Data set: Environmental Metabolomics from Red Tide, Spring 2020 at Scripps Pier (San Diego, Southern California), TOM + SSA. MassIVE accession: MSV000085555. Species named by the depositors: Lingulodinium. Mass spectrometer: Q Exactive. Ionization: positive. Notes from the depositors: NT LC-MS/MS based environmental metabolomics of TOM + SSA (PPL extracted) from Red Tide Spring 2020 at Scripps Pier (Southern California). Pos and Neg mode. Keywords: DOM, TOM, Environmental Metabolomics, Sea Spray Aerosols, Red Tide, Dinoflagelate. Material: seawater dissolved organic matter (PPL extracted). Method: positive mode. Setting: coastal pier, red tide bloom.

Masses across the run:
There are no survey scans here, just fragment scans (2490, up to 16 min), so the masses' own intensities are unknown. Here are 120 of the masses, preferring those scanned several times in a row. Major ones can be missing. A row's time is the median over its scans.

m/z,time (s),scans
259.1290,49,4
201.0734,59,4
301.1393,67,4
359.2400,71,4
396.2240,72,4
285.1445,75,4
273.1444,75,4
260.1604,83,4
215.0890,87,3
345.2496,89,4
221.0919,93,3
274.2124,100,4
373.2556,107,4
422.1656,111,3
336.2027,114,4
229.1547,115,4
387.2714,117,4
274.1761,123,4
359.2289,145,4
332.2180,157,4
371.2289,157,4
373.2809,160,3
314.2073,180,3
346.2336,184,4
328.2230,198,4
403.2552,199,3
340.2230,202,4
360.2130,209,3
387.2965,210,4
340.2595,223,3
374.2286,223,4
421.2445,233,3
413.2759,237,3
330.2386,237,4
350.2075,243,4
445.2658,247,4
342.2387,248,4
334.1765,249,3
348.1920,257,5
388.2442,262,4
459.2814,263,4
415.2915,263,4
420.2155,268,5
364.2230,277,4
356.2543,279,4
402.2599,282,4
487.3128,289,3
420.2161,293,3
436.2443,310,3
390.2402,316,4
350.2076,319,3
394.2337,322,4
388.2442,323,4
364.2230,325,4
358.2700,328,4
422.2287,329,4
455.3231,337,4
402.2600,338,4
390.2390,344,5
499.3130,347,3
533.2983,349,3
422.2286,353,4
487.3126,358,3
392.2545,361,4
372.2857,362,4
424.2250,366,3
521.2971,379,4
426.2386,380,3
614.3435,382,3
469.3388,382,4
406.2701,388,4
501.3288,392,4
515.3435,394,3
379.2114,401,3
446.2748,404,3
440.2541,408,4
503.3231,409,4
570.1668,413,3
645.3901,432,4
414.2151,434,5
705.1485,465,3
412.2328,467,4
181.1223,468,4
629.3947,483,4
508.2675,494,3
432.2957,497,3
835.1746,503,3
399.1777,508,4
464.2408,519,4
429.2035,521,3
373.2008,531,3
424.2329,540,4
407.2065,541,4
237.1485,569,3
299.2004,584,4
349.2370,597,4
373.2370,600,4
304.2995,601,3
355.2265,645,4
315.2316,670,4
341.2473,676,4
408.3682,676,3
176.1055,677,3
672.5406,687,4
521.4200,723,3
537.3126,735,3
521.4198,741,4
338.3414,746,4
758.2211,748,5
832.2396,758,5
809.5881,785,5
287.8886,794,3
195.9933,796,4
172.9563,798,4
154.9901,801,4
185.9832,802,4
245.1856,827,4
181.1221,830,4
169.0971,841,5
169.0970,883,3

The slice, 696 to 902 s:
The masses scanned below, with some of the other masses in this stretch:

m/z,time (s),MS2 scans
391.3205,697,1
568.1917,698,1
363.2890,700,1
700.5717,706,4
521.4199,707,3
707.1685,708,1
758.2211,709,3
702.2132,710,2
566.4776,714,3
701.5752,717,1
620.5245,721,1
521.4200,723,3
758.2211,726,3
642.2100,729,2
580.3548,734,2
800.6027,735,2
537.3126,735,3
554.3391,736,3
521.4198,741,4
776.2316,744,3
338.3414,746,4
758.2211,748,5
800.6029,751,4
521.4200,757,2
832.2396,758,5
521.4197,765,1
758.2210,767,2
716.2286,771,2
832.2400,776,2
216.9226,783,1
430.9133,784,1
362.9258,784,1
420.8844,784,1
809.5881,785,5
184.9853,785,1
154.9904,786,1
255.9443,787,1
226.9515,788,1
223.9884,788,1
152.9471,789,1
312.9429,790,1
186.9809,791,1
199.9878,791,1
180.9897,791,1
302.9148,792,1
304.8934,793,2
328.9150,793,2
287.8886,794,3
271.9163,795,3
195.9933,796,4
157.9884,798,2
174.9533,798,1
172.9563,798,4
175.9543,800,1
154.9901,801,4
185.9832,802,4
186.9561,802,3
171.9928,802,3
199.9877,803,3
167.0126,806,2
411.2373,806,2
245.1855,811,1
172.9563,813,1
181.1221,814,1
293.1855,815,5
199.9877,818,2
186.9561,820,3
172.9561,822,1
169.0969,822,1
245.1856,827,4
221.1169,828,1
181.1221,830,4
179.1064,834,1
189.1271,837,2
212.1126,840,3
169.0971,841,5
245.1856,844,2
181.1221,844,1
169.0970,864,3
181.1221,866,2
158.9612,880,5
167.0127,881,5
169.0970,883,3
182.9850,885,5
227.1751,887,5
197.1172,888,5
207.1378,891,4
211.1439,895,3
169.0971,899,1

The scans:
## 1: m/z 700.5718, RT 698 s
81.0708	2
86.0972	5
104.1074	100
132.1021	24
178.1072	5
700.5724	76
Ion formula probably C40H78NO8+.
Peak formulas, by exact mass: 700.5724: precursor; 178.1072: C7H16NO4+; 132.1021: C6H14NO2+; 104.1074: C5H14NO+; 86.0972: C5H12N+

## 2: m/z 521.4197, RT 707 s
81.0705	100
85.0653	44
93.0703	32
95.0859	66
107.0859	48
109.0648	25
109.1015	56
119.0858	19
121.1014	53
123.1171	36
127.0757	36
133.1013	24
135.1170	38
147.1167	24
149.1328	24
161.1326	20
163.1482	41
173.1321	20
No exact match. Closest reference: Protopanaxatriol, CC(C)=CCCC(C)(O)C1CCC2(C)C1C(O)CC1C3(C)CCC(O)C(C)(C)C3C(O)CC12C ([M+H]+ 477.3938), shifted by +44.0262 (+C2H4O). Likely C32H56O5, observed as [M+H]+. The link is tentative.
Peak formulas, by exact mass: 173.1321: C13H17+; 161.1326: C12H17+; 149.1328: C11H17+; 147.1167: C11H15+; 135.1170: C10H15+; 133.1013: C10H13+; 123.1171: C9H15+; 121.1014: C9H13+; 119.0858: C9H11+; 109.1015: C8H13+; 107.0859: C8H11+; 95.0859: C7H11+; 93.0703: C7H9+; 81.0705: C6H9+

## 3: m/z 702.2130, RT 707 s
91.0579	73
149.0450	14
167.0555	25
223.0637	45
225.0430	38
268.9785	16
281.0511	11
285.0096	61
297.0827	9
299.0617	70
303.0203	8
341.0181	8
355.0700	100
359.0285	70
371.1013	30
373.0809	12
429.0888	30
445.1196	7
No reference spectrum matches. Formula: undetermined. By mass alone: 149.0450 C5H9O5+.

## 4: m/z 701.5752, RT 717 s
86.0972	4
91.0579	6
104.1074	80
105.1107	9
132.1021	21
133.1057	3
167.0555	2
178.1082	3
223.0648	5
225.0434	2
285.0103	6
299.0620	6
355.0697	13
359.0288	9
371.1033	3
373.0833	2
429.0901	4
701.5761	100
Ion formula probably C40H78NO8+.

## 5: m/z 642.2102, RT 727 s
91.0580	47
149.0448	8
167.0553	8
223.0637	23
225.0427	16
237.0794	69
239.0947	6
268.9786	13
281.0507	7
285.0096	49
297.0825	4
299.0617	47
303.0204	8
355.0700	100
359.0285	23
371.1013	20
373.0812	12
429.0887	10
Reads as siloxane background ion. Confidence 0.95.

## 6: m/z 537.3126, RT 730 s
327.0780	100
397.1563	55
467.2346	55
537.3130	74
Ion C33H46O4P+, likely [M+H]+ of C33H45O4P; structure open. Confidence 0.79. Likely class: Organic phosphoric acids and derivatives.
Peak formulas, by exact mass: 537.3130: precursor; 467.2346: C28H36O4P+ (C5H10 lost); 397.1563: C23H26O4P+; 327.0780: C18H16O4P+
Candidates for C33H45O4P [M+H]+, with the chance of each: tris[4-(2-methylbutan-2-yl)phenyl] phosphate, CCC(C)(C)c1ccc(OP(=O)(Oc2ccc(C(C)(C)CC)cc2)Oc2ccc(C(C)(C)CC)cc2)cc1 0.49; tris[2-(2-methylbutan-2-yl)phenyl] phosphate, CCC(C)(C)c1ccccc1OP(=O)(Oc1ccccc1C(C)(C)CC)Oc1ccccc1C(C)(C)CC 0.03; tris(4-pentan-3-ylphenyl) phosphate, CCC(CC)c1ccc(OP(=O)(Oc2ccc(C(CC)CC)cc2)Oc2ccc(C(CC)CC)cc2)cc1 0.03; other 0.45

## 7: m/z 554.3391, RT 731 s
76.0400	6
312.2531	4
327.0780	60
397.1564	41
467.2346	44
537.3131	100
Elutes with scan 6, and the two masses fit one molecule, C33H45O4P, as [M+H]+ there and [M+NH4]+ here. So this ion is probably C33H49NO4P+.
Peak formulas, by exact mass: 537.3131: C33H46O4P+ (NH3 lost); 467.2346: C28H36O4P+ (C5H13N lost); 397.1564: C23H26O4P+; 327.0780: C18H16O4P+
Candidates for C33H45O4P [M+NH4]+, with the chance of each: tris[4-(2-methylbutan-2-yl)phenyl] phosphate, CCC(C)(C)c1ccc(OP(=O)(Oc2ccc(C(C)(C)CC)cc2)Oc2ccc(C(C)(C)CC)cc2)cc1 0.46; tris(4-pentylphenyl) phosphate, CCCCCc1ccc(OP(=O)(Oc2ccc(CCCCC)cc2)Oc2ccc(CCCCC)cc2)cc1 0.05; other 0.49

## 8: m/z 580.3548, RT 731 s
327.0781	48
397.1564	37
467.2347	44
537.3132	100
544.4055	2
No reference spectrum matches. Tentative formulas, best first: C35H51NO4P+, score 0.23.

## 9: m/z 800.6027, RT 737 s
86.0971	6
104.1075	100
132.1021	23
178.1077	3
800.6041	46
Ion formula probably C48H82NO8+.
Peak formulas, by exact mass: 800.6041: precursor; 132.1021: C6H14NO2+; 104.1075: C5H14NO+; 86.0971: C5H12N+

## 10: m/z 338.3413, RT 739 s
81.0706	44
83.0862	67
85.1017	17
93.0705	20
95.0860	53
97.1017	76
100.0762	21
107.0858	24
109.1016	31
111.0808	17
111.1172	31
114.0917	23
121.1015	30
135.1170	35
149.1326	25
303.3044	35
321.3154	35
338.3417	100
Ion C22H44NO+, likely [M+H]+ of C22H43NO; structure open. Confidence 0.98. Likely class: Fatty Acyls.
Peak formulas, by exact mass: 338.3417: precursor; 321.3154: C22H41O+ (NH3 lost); 303.3044: C22H39+ (H2O + NH3 lost); 149.1326: C11H17+; 135.1170: C10H15+; 121.1015: C9H13+; 114.0917: C6H12NO+; 111.1172: C8H15+; 111.0808: C7H11O+; 109.1016: C8H13+; 107.0858: C8H11+; 100.0762: C5H10NO+; 97.1017: C7H13+; 95.0860: C7H11+; 93.0705: C7H9+; 85.1017: C6H13+; 83.0862: C6H11+; 81.0706: C6H9+

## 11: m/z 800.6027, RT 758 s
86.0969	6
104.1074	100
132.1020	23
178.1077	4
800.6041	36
Ion formula probably C48H82NO8+.
Peak formulas, by exact mass: 800.6041: precursor; 132.1020: C6H14NO2+; 104.1074: C5H14NO+; 86.0969: C5H12N+

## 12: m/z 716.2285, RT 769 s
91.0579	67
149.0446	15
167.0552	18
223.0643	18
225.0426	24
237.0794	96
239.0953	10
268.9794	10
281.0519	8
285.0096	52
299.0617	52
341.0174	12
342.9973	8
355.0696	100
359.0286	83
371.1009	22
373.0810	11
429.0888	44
Reads as siloxane background ion. Confidence 0.95.

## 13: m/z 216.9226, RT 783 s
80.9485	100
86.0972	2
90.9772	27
Likely salt cluster ion: C2H2O4ClNa4+. A better scan would help confirm this. Confidence 0.95.

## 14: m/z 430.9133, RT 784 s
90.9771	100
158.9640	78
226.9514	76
Reads as salt cluster ion. Confidence 0.84.

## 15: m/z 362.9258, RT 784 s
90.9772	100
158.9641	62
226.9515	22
Reads as salt cluster ion. Confidence 0.80.

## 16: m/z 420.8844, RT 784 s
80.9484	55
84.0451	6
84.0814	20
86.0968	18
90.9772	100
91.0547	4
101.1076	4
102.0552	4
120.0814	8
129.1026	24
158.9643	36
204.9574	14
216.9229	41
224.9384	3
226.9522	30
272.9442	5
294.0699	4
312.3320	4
Reads as inorganic or metal-containing ion. Confidence 0.80.

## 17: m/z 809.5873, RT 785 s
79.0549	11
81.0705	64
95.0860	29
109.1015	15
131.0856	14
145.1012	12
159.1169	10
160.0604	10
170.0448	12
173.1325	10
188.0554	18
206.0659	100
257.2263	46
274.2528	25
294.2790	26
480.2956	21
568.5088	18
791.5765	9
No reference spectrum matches. Formula: undetermined. By mass alone: 173.1325 C13H17+, 159.1169 C12H15+, 145.1012 C11H13+, 131.0856 C10H11+, 109.1015 C8H13+, 95.0860 C7H11+, 81.0705 C6H9+.

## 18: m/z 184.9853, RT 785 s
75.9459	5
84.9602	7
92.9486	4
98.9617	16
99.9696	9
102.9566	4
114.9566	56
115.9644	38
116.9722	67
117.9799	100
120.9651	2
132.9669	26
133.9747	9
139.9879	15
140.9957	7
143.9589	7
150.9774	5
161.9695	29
Reads as inorganic or metal-containing ion. Confidence 0.80.

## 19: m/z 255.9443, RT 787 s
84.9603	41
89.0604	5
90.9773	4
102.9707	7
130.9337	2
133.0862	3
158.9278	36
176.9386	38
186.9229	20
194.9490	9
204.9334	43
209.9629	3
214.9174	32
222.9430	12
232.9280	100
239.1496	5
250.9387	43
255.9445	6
Reads as inorganic or metal-containing ion. Confidence 0.80.

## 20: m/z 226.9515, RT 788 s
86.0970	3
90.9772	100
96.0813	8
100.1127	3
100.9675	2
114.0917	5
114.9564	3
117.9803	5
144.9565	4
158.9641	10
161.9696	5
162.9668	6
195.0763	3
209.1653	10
Reads as salt cluster ion. A better scan would help confirm this. Confidence 0.78.

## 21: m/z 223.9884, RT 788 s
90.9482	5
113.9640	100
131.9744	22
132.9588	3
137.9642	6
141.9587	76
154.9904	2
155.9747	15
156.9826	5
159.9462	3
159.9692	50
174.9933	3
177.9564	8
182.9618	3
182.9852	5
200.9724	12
Reads as inorganic or metal-containing ion. Confidence 0.80.

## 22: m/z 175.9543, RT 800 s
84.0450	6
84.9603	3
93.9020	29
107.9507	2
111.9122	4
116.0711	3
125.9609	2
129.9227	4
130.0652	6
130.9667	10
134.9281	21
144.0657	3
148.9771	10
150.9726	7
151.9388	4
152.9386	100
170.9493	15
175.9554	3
Reads as inorganic or metal-containing ion. Confidence 0.80.

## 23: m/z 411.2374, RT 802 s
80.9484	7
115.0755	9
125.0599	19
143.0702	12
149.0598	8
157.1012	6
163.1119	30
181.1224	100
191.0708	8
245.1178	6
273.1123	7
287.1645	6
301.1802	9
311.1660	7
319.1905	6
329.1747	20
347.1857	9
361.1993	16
Ion C22H35O7+, likely [M+H]+ of C22H34O7; structure open. Confidence 0.89.
Peak formulas, by exact mass: 347.1857: C20H27O5+; 329.1747: C20H25O4+; 319.1905: C19H27O4+ (C3H8O3 lost); 301.1802: C19H25O3+; 191.0708: C11H11O3+; 181.1224: C11H17O2+; 163.1119: C11H15O+; 157.1012: C12H13+; 149.0598: C9H9O2+; 143.0702: C7H11O3+; 125.0599: C7H9O2+; 115.0755: C6H11O2+

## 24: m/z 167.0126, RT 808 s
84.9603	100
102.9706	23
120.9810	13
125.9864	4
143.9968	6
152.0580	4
Likely calcium adduct ion: CaC5H7N2O2+. Confidence 0.89.

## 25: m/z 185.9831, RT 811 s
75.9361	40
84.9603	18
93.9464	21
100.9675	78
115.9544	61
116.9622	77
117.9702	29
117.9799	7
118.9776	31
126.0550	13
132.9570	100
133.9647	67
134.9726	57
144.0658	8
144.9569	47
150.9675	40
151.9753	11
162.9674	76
Reads as inorganic or metal-containing ion. Confidence 0.80.

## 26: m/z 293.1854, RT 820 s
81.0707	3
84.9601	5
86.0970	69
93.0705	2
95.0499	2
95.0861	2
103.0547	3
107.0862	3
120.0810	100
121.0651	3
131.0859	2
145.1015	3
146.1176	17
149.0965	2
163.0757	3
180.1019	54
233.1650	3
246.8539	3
[M+H]+ of C16H24N2O3; a weak lead is COC(=O)C(Cc1ccccc1)NC(=O)C(N)CC(C)C or something close to it. Confidence 0.53. Likely class: Carboxylic acids and derivatives.
Peak formulas, by exact mass: 180.1019: C10H14NO2+; 146.1176: C7H16NO2+; 86.0970: C5H12N+
Candidates for C16H24N2O3 [M+H]+, with the chance of each: COC(=O)C(Cc1ccccc1)NC(=O)C(N)CC(C)C 0.39; other 0.61

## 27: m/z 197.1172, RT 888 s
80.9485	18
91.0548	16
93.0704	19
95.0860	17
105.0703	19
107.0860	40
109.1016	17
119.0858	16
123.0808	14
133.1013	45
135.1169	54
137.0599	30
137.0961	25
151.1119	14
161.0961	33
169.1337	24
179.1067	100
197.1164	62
[M+H]+ of C11H16O3; best candidate, uncertain: Loliolide, CC1(C)CC(O)CC2(C)OC(=O)C=C12. Confidence 0.55. Likely class: Benzofurans.
Peak formulas, by exact mass: 197.1164: precursor; 179.1067: C11H15O2+ (H2O lost); 161.0961: C11H13O+ (2 H2O lost); 151.1119: C10H15O+ (CH2O2 lost); 137.0961: C9H13O+ (C2H4O2 lost); 137.0599: C8H9O2+ (C3H8O lost); 135.1169: C10H15+ (CH2O3 lost); 133.1013: C10H13+ (CH2O2 + H2O lost); 123.0808: C8H11O+ (C3H6O2 lost); 119.0858: C9H11+ (C2H6O3 lost); 109.1016: C8H13+ (C3H4O3 lost); 107.0860: C8H11+ (C3H6O3 lost); 105.0703: C8H9+ (C3H8O3 lost); 95.0860: C7H11+; 93.0704: C7H9+; 91.0548: C7H7+
Candidates for C11H16O3 [M+H]+, with the chance of each: Loliolide, CC1(C)CC(O)CC2(C)OC(=O)C=C12 0.55; other 0.45

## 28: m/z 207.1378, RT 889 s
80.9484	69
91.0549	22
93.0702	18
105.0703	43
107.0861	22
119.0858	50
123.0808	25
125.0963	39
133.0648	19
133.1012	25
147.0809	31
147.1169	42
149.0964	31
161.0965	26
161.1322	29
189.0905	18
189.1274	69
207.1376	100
Ion C13H19O2+, likely [M+H]+ of C13H18O2; structure open. Confidence 0.75.
Peak formulas, by exact mass: 207.1376: precursor; 189.1274: C13H17O+ (H2O lost); 161.1322: C12H17+ (CH2O2 lost); 161.0965: C11H13O+ (C2H6O lost); 149.0964: C10H13O+ (C3H6O lost); 147.1169: C11H15+ (C2H4O2 lost); 147.0809: C10H11O+ (C3H8O lost); 133.1012: C10H13+ (C3H6O2 lost); 133.0648: C9H9O+ (C4H10O lost); 125.0963: C8H13O+ (C5H6O lost); 123.0808: C8H11O+ (C5H8O lost); 119.0858: C9H11+ (C4H8O2 lost); 107.0861: C8H11+; 105.0703: C8H9+; 93.0702: C7H9+; 91.0549: C7H7+

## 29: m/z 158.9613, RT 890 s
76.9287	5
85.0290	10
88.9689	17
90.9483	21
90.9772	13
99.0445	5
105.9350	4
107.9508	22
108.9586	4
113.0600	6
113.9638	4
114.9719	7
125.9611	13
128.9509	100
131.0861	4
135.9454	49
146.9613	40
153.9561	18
Reads as inorganic or metal-containing ion. Confidence 0.80.

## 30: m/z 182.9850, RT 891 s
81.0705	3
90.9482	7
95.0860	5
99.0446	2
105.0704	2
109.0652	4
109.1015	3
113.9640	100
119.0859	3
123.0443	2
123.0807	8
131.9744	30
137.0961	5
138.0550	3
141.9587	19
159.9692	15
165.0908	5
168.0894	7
Likely iron adduct ion: FeC5H7N2O2+. A better scan would help confirm this. Confidence 0.92.

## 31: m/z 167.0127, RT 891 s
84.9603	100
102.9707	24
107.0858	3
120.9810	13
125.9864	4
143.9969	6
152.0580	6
Reads as inorganic or metal-containing ion. Confidence 0.80.

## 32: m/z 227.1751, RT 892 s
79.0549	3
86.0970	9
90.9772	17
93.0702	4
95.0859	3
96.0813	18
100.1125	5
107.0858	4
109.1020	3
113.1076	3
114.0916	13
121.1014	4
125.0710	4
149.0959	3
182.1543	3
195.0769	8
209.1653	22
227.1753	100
Ion formula probably C12H23N2O2+. Confidence 0.62.
Peak formulas, by exact mass: 227.1753: precursor; 209.1653: C12H21N2O+ (H2O lost); 182.1543: C11H20NO+ (CH3NO lost); 149.0959: C10H13O+; 125.0710: C6H9N2O+; 121.1014: C9H13+; 114.0916: C6H12NO+; 113.1076: C6H13N2+; 109.1020: C8H13+; 107.0858: C8H11+; 100.1125: C6H14N+; 96.0813: C6H10N+; 95.0859: C7H11+; 93.0702: C7H9+; 86.0970: C5H12N+; 79.0549: C6H7+

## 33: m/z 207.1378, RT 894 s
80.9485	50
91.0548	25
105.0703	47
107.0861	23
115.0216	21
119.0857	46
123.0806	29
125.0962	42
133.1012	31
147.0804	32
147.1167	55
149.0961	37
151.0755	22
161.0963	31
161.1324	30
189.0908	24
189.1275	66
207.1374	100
Ion C13H19O2+, likely [M+H]+ of C13H18O2; structure open. Confidence 0.74.
Peak formulas, by exact mass: 207.1374: precursor; 189.1275: C13H17O+ (H2O lost); 161.1324: C12H17+ (CH2O2 lost); 161.0963: C11H13O+ (C2H6O lost); 151.0755: C9H11O2+ (C4H8 lost); 149.0961: C10H13O+ (C3H6O lost); 147.1167: C11H15+ (C2H4O2 lost); 147.0804: C10H11O+ (C3H8O lost); 133.1012: C10H13+ (C3H6O2 lost); 125.0962: C8H13O+ (C5H6O lost); 123.0806: C8H11O+ (C5H8O lost); 119.0857: C9H11+ (C4H8O2 lost); 107.0861: C8H11+; 105.0703: C8H9+; 91.0548: C7H7+

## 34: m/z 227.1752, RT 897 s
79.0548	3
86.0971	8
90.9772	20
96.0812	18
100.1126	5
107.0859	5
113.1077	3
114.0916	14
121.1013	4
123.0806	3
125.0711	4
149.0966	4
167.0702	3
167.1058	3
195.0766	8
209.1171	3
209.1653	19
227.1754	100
Ion formula probably C12H23N2O2+. Confidence 0.62.
Peak formulas, by exact mass: 227.1754: precursor; 209.1653: C12H21N2O+ (H2O lost); 149.0966: C10H13O+; 125.0711: C6H9N2O+; 123.0806: C8H11O+; 121.1013: C9H13+; 114.0916: C6H12NO+; 113.1077: C6H13N2+; 107.0859: C8H11+; 100.1126: C6H14N+; 96.0812: C6H10N+; 86.0971: C5H12N+; 79.0548: C6H7+

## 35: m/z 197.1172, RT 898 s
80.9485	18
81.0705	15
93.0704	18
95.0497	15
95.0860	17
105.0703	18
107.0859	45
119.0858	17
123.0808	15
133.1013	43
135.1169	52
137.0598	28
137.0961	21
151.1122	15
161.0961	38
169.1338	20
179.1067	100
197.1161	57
[M+H]+ of C11H16O3; best candidate, uncertain: Loliolide, CC1(C)CC(O)CC2(C)OC(=O)C=C12. Confidence 0.55. Likely class: Benzofurans.
Peak formulas, by exact mass: 197.1161: precursor; 179.1067: C11H15O2+ (H2O lost); 161.0961: C11H13O+ (2 H2O lost); 151.1122: C10H15O+ (CH2O2 lost); 137.0961: C9H13O+ (C2H4O2 lost); 137.0598: C8H9O2+ (C3H8O lost); 135.1169: C10H15+ (CH2O3 lost); 133.1013: C10H13+ (CH2O2 + H2O lost); 123.0808: C8H11O+ (C3H6O2 lost); 119.0858: C9H11+ (C2H6O3 lost); 107.0859: C8H11+ (C3H6O3 lost); 105.0703: C8H9+ (C3H8O3 lost); 95.0860: C7H11+; 95.0497: C6H7O+; 93.0704: C7H9+; 81.0705: C6H9+
Candidates for C11H16O3 [M+H]+, with the chance of each: Loliolide, CC1(C)CC(O)CC2(C)OC(=O)C=C12 0.55; other 0.45

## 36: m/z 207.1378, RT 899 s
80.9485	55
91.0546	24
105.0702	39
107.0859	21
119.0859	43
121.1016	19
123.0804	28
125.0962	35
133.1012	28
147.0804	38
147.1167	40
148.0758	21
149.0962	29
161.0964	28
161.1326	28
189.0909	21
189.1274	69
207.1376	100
Ion C13H19O2+, likely [M+H]+ of C13H18O2; structure open. Confidence 0.75.
Peak formulas, by exact mass: 207.1376: precursor; 189.1274: C13H17O+ (H2O lost); 161.1326: C12H17+ (CH2O2 lost); 161.0964: C11H13O+ (C2H6O lost); 149.0962: C10H13O+ (C3H6O lost); 147.1167: C11H15+ (C2H4O2 lost); 147.0804: C10H11O+ (C3H8O lost); 133.1012: C10H13+ (C3H6O2 lost); 125.0962: C8H13O+ (C5H6O lost); 123.0804: C8H11O+ (C5H8O lost); 121.1016: C9H13+ (C4H6O2 lost); 119.0859: C9H11+ (C4H8O2 lost); 107.0859: C8H11+; 105.0702: C8H9+; 91.0546: C7H7+

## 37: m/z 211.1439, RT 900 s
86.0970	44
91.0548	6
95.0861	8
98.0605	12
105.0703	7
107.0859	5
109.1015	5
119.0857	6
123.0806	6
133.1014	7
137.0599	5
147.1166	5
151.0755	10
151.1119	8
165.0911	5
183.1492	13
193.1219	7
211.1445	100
Ion formula probably C11H19N2O2+. Confidence 0.63.
Peak formulas, by exact mass: 211.1445: precursor; 183.1492: C10H19N2O+ (CO lost); 165.0911: C10H13O2+ (CH6N2 lost); 151.1119: C10H15O+ (CH4N2O lost); 151.0755: C9H11O2+ (C2H8N2 lost); 137.0599: C8H9O2+ (C3H10N2 lost); 133.1014: C10H13+ (CH6N2O2 lost); 123.0806: C8H11O+ (C3H8N2O lost); 119.0857: C9H11+ (C2H8N2O2 lost); 109.1015: C8H13+; 107.0859: C8H11+; 105.0703: C8H9+; 98.0605: C5H8NO+; 95.0861: C7H11+; 91.0548: C7H7+; 86.0970: C5H12N+

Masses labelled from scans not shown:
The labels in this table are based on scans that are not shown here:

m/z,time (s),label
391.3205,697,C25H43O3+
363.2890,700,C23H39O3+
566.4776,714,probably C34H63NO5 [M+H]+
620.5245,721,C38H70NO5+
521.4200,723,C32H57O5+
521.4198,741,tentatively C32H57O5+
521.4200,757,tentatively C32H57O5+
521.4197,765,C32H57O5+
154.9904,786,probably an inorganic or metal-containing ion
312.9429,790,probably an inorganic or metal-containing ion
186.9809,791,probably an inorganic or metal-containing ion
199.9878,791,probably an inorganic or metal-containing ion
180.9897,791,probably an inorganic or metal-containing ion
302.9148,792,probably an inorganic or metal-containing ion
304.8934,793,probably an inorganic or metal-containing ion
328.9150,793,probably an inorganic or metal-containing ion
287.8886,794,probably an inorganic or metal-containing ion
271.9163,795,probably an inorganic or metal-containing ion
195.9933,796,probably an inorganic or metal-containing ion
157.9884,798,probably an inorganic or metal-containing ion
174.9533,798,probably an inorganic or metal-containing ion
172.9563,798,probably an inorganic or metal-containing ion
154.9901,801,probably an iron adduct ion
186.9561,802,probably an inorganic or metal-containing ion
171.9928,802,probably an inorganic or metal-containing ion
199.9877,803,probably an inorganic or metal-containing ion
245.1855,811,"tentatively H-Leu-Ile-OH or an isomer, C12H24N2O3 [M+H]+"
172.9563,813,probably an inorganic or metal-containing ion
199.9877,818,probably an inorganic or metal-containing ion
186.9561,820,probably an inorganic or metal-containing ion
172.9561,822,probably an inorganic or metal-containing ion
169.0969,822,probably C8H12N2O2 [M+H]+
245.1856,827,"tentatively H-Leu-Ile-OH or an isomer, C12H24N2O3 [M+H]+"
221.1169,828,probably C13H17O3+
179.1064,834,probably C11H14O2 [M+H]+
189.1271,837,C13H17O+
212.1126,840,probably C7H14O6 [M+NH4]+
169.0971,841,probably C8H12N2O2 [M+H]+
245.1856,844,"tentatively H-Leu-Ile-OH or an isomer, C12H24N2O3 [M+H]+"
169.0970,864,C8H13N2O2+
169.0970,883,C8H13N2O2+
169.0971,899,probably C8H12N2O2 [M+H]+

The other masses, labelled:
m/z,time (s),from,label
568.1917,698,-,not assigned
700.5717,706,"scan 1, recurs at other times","tentatively C40H78NO8+ (perhaps background, or a peak's tail)"
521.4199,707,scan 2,probably C32H56O5 [M+H]+
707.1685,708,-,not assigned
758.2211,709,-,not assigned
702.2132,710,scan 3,not assigned
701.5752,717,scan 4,perhaps an isotope peak of C40H78NO8+
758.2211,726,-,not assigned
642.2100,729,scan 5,probably a siloxane background ion
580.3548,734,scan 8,not assigned
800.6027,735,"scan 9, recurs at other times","tentatively C48H82NO8+ (perhaps background, or a peak's tail)"
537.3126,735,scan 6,probably C33H45O4P [M+H]+
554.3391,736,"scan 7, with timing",probably [M+NH4]+ of the molecule that gives 537.3126 (C33H45O4P)
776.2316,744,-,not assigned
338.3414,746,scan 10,probably C22H43NO [M+H]+
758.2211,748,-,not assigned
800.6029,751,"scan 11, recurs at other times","tentatively C48H82NO8+ (perhaps background, or a peak's tail)"
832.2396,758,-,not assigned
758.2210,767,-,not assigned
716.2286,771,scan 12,probably a siloxane background ion
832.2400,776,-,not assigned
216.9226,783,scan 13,probably a salt cluster ion
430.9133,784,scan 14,probably a salt cluster ion
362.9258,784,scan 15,probably a salt cluster ion
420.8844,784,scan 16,probably an inorganic or metal-containing ion
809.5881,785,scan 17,not assigned
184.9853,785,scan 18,probably an inorganic or metal-containing ion
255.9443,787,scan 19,probably an inorganic or metal-containing ion
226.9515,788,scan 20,probably a salt cluster ion
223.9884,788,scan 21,probably an inorganic or metal-containing ion
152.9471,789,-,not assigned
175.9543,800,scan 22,probably an inorganic or metal-containing ion
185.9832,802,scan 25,probably an inorganic or metal-containing ion
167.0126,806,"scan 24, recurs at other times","probably a calcium adduct ion (perhaps background, or a peak's tail)"
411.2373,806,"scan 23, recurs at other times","probably C22H34O7 [M+H]+ (perhaps background, or a peak's tail)"
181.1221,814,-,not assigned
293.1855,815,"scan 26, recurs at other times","tentatively COC(=O)C(Cc1ccccc1)NC(=O)C(N)CC(C)C or an isomer, C16H24N2O3 [M+H]+ (perhaps background, or a peak's tail)"
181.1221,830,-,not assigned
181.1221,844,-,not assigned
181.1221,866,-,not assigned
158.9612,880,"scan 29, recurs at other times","probably an inorganic or metal-containing ion (perhaps background, or a peak's tail)"
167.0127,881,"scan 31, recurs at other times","probably an inorganic or metal-containing ion (perhaps background, or a peak's tail)"
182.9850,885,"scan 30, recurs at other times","probably an iron adduct ion (perhaps background, or a peak's tail)"
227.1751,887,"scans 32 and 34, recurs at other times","tentatively C12H23N2O2+ (perhaps background, or a peak's tail)"
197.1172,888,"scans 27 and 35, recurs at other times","tentatively Loliolide, C11H16O3 [M+H]+ (perhaps background, or a peak's tail)"
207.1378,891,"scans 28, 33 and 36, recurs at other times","probably C13H18O2 [M+H]+ (perhaps background, or a peak's tail)"
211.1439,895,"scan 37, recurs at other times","tentatively C11H19N2O2+ (perhaps background, or a peak's tail)"

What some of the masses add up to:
- At 735 s, 2 masses probably come from one molecule, C33H45O4P: 537.3126 [M+H]+ and 554.3391 [M+NH4]+.